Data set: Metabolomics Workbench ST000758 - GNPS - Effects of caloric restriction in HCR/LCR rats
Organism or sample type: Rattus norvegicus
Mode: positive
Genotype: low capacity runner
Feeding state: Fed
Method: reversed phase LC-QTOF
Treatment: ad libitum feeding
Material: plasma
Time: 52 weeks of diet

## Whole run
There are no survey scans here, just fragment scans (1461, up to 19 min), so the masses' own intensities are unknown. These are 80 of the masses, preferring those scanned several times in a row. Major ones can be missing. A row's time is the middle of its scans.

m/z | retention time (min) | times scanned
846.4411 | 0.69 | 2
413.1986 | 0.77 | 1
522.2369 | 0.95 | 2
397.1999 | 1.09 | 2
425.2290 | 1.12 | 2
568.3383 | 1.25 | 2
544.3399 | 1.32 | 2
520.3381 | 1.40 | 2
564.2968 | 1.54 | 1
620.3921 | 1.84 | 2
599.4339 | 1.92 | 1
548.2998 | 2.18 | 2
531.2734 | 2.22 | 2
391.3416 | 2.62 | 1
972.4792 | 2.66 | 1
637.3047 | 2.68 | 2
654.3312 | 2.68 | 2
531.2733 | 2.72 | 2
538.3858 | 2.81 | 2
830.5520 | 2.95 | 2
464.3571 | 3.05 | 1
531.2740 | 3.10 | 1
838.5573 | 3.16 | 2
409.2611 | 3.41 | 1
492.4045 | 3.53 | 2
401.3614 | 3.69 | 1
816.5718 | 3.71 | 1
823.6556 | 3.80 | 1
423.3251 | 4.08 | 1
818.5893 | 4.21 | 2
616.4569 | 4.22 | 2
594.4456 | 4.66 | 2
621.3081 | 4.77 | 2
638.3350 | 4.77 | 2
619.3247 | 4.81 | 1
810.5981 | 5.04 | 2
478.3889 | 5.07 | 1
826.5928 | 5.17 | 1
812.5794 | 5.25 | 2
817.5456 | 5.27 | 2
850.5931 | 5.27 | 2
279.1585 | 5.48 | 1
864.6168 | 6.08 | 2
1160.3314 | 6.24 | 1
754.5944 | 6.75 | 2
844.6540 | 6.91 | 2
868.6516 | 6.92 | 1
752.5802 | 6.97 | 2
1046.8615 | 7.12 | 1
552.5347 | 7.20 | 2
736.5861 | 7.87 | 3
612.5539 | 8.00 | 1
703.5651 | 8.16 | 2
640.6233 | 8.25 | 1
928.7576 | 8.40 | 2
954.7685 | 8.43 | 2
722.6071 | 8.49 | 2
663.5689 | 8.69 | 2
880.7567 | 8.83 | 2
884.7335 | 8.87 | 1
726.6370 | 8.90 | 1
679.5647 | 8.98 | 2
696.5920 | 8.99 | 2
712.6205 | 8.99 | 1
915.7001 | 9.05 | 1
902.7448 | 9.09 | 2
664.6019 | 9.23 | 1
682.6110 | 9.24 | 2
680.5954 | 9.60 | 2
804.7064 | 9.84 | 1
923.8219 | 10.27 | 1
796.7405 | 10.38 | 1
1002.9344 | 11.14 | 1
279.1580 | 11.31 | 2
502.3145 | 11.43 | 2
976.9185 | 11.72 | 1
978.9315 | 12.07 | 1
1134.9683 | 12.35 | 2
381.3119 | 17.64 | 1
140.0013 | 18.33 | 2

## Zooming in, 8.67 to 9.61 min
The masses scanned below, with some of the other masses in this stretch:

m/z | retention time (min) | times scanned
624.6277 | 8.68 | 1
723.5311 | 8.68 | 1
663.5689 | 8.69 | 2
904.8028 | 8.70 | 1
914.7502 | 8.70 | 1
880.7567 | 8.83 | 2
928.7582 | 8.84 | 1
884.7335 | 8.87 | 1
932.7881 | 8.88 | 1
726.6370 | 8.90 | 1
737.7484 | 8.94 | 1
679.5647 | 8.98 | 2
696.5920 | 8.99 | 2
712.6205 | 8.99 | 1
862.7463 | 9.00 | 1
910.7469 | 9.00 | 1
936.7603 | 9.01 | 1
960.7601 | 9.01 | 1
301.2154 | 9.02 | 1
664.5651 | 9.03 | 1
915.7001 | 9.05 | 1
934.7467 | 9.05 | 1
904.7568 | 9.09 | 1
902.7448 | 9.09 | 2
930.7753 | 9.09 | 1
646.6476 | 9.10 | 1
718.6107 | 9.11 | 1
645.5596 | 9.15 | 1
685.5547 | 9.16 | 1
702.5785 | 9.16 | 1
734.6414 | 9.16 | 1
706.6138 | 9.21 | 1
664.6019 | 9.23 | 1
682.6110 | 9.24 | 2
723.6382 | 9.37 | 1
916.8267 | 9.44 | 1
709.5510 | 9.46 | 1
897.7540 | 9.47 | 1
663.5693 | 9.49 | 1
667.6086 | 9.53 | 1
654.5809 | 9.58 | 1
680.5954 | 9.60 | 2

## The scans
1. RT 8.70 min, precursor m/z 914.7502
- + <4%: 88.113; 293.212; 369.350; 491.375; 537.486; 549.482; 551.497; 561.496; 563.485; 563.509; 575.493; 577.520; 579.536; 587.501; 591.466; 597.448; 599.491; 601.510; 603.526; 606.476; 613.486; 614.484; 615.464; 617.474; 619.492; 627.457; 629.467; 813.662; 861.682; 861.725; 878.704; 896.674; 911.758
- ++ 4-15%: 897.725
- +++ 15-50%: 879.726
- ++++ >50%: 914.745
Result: Mass differences fit NH3 to 897.725. Low-mass fragments fit 88.113 C5H14N+.

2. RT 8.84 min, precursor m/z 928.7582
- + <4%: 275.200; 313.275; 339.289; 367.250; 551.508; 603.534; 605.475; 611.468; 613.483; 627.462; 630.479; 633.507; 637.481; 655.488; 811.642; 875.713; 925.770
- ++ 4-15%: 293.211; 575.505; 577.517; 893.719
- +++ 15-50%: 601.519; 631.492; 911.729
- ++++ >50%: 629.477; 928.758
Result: The ion is C55H103NNaO8+. This ion alone may not settle the call.
Peak assignments:
- m/z 928.758 C55H103NNaO8+ (precursor)
- m/z 911.729 C55H100NaO8+
- m/z 629.477 C37H66NaO6+
- m/z 605.475 C35H66NaO6+
- m/z 577.517 C35H70NaO4+

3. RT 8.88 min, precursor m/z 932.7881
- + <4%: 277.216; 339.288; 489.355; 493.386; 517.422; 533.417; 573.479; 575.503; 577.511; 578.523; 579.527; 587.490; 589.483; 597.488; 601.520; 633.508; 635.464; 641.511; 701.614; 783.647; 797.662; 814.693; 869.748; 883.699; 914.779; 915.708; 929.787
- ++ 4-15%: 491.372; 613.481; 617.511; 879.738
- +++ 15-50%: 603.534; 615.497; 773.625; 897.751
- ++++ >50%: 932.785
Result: Formula only (level 4): ion C57H106NO8+; adduct uncertain.
Peak assignments:
- m/z 932.785 C57H106NO8+ (precursor)
- m/z 914.779 C57H104NO7+
- m/z 897.751 C57H101O7+
- m/z 615.497 C39H67O5+
- m/z 603.534 C39H71O4+
- m/z 491.372 C30H51O5+
- m/z 277.216 C18H29O2+

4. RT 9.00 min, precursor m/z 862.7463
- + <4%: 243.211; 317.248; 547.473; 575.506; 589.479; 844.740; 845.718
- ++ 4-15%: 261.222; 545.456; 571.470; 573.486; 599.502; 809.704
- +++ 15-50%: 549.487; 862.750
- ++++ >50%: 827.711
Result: Ion C53H100NO7+, likely [M+NH4]+ of C53H96O7; structure open.
Peak assignments:
- m/z 862.750 C53H100NO7+ (precursor)
- m/z 827.711 C53H95O6+
- m/z 809.704 C53H93O5+
- m/z 573.486 C37H65O4+
- m/z 549.487 C35H65O4+
- m/z 545.456 C35H61O4+
- m/z 261.222 C18H29O+

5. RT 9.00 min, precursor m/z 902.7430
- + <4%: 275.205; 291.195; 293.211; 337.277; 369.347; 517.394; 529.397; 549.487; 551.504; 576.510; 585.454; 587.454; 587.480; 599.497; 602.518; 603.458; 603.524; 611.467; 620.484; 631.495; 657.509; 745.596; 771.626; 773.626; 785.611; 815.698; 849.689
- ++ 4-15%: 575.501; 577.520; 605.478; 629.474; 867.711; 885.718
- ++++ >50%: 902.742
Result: Best ion formula, uncertain: C55H100NO8+.
Peak assignments:
- m/z 902.742 C55H100NO8+ (precursor)
- m/z 885.718 C55H97O8+
- m/z 867.711 C55H95O7+
- m/z 771.626 C52H83O4+
- m/z 745.596 C46H81O7+
- m/z 657.509 C41H69O6+
- m/z 631.495 C39H67O6+
- m/z 605.478 C37H65O6+
- m/z 602.518 C38H68NO4+
- m/z 587.454 C33H63O8+
- m/z 585.454 C37H61O5+
- m/z 577.520 C37H69O4+
- m/z 576.510 C37H68O4+•
- m/z 575.501 C37H67O4+
- m/z 551.504 C35H67O4+
- m/z 549.487 C35H65O4+
- m/z 293.211 C18H29O3+
- m/z 291.195 C18H27O3+

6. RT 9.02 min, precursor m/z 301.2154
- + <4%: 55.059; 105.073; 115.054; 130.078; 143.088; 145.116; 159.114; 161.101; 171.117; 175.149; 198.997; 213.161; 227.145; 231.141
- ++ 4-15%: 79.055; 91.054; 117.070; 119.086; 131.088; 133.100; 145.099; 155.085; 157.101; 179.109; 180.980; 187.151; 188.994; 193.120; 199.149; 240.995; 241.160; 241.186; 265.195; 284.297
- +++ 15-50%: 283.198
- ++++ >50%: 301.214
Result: Mass differences fit 2 H2O to 265.195. Low-mass fragments fit 171.117 C13H15+, 157.101 C12H13+, 155.085 C12H11+, 119.086 C9H11+, 117.070 C9H9+, 115.054 C9H7+, 91.054 C7H7+, 79.055 C6H7+.

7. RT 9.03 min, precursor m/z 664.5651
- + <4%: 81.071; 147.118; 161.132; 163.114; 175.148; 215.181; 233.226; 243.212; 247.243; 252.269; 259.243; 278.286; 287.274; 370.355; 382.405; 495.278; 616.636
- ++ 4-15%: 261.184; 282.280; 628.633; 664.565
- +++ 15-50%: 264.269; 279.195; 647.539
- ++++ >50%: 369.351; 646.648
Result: The ion is C44H74NO3+. Likely class: Steroids and steroid derivatives.
Peak assignments:
- m/z 664.565 C44H74NO3+ (precursor)
- m/z 647.539 C44H71O3+
- m/z 369.351 C27H45+
- m/z 282.280 C18H36NO+
- m/z 279.195 C17H27O3+
- m/z 264.269 C18H34N+
- m/z 261.184 C17H25O2+

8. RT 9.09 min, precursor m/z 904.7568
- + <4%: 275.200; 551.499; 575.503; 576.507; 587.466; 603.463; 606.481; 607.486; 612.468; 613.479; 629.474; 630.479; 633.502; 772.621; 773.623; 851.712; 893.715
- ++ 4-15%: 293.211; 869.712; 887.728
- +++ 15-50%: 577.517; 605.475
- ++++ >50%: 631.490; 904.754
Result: Precursor ion composition C55H102NO8+; no structure assigned.
Peak assignments:
- m/z 904.754 C55H102NO8+ (precursor)
- m/z 605.475 C37H65O6+
- m/z 577.517 C37H69O4+
- m/z 293.211 C18H29O3+

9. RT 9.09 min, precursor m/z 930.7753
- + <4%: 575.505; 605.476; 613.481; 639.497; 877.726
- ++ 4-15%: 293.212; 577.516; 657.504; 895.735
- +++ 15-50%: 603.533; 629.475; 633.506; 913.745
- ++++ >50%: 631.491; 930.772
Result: Best ion formula, uncertain: C57H104NO8+.
Peak assignments:
- m/z 930.772 C57H104NO8+ (precursor)
- m/z 895.735 C57H99O7+
- m/z 631.491 C39H67O6+
- m/z 629.475 C39H65O6+
- m/z 603.533 C39H71O4+
- m/z 293.212 C18H29O3+

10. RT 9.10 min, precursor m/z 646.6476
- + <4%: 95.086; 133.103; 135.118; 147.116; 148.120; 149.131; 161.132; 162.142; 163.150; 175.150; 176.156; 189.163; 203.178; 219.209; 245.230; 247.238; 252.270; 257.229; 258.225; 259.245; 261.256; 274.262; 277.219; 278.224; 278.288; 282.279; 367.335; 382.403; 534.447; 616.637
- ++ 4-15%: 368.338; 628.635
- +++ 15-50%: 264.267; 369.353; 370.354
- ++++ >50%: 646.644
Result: Fragments are those of a ceramide. Mass fits Cer 18:1;O2/25:0, C43H85NO3, as [M+H-H2O]+.
Peak assignments:
- m/z 646.644 C43H84NO2+ (precursor)
- m/z 616.637 C42H82NO+
- m/z 382.403 C25H52NO+
- m/z 282.279 C18H36NO+
- m/z 252.270 C17H34N+

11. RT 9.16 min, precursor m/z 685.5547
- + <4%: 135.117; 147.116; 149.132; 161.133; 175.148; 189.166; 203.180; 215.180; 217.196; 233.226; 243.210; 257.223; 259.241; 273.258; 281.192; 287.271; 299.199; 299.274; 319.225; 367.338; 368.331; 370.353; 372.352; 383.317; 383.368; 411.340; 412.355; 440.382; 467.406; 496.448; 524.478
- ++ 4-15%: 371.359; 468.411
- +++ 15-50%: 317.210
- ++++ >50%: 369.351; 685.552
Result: Tentatively CCCc1oc(CCCCCCCCC(=O)OC2CCC3(C)C(=CCC4C3CCC3(C)C(C(C)CCCC(C)C)CCC43)C2)c(C)c1C or a related isomer (C45H74O3, [M+Na]+). Likely class: Steroids and steroid derivatives. This ion alone may not settle the call.

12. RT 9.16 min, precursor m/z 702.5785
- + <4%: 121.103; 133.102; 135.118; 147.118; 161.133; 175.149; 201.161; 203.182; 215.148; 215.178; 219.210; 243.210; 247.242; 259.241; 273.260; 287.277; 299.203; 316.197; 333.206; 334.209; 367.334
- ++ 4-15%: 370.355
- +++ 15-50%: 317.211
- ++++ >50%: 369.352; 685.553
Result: The ion is C45H77NNaO3+. This ion alone may not settle the call.
Peak assignments:
- m/z 685.553 C45H74NaO3+

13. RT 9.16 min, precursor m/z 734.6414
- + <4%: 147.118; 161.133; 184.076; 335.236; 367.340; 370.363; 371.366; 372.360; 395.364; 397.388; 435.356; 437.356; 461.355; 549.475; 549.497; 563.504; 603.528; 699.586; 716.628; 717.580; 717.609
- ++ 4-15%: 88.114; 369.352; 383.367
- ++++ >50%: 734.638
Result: Low-mass fragments fit 161.133 C12H17+, 147.118 C11H15+.

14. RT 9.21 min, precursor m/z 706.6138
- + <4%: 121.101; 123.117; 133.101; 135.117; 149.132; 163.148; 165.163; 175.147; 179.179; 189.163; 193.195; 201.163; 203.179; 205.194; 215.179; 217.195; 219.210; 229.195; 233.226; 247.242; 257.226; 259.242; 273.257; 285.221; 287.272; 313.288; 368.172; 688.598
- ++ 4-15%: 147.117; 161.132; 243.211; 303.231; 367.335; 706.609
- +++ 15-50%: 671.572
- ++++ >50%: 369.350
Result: The ion is C47H80NO3+.

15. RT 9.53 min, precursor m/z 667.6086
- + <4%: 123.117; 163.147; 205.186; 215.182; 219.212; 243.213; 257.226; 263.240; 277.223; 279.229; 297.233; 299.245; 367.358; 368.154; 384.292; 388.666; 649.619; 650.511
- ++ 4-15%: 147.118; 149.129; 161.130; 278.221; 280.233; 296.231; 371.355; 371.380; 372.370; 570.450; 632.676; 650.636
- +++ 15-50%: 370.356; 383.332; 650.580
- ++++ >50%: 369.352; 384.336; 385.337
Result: Low-mass fragments fit 149.129 C6H17N2O2+, 147.118 C11H15+.

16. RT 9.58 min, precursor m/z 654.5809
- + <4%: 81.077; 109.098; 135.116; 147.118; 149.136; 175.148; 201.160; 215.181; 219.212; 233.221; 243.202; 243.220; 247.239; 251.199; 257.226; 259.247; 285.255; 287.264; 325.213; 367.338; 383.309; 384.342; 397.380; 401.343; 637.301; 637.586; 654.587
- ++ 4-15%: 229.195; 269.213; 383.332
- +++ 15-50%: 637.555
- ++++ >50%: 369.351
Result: The ion is C43H76NO3+. Likely class: Steroids and steroid derivatives.
Peak assignments:
- m/z 654.587 C43H76NO3+ (precursor)
- m/z 637.555 C43H73O3+
- m/z 383.332 C27H43O+
- m/z 369.351 C27H45+
- m/z 269.213 C16H29O3+
- m/z 229.195 C17H25+

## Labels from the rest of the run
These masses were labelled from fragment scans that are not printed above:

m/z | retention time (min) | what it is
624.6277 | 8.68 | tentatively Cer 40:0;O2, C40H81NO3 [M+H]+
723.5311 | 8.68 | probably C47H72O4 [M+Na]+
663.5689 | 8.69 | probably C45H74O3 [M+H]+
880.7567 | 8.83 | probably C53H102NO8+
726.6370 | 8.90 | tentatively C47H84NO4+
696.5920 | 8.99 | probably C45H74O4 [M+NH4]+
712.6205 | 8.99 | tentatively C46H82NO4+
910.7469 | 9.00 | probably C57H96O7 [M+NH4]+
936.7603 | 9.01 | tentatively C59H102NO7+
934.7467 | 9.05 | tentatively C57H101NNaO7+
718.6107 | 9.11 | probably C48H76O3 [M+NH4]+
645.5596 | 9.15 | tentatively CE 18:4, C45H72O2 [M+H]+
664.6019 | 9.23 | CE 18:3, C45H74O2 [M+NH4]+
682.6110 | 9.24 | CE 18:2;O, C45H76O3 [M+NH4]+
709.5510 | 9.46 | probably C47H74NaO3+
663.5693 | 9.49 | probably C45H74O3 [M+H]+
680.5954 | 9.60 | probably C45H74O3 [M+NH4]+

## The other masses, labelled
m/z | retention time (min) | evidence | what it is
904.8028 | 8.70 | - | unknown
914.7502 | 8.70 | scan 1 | unknown
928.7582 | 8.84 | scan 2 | probably C55H103NNaO8+
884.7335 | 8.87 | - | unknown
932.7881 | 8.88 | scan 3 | C57H106NO8+
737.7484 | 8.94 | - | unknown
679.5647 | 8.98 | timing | probably [M+H]+ of the molecule that gives 696.5920 (C45H74O4)
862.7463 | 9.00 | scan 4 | probably C53H96O7 [M+NH4]+
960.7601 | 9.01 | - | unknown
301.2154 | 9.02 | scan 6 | unknown
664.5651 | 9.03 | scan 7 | C44H74NO3+
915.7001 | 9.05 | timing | probably [M+Na]+ of the molecule that gives 910.7469 (C57H96O7)
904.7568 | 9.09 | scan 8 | C55H102NO8+
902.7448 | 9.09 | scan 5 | tentatively C55H100NO8+
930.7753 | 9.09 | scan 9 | tentatively C57H104NO8+
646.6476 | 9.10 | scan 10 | Cer 18:1;O2/25:0, C43H85NO3 [M+H-H2O]+
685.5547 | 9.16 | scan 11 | tentatively CCCc1oc(CCCCCCCCC(=O)OC2CCC3(C)C(=CCC4C3CCC3(C)C(C(C)CCCC(C)C)CCC43)C2)c(C)c1C or an isomer, C45H74O3 [M+Na]+
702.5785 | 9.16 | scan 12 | probably C45H77NNaO3+
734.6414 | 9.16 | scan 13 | unknown
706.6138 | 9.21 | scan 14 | probably C47H80NO3+
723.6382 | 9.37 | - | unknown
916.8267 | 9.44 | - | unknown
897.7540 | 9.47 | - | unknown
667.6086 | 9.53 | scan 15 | unknown
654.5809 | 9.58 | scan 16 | C43H76NO3+

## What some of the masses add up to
- At 8.99 min, 2 masses probably come from one molecule, C45H74O4: 696.5920 [M+NH4]+ and 679.5647 [M+H]+.
- At 9.00 min, 2 masses probably come from one molecule, C57H96O7: 910.7469 [M+NH4]+ and 915.7001 [M+Na]+.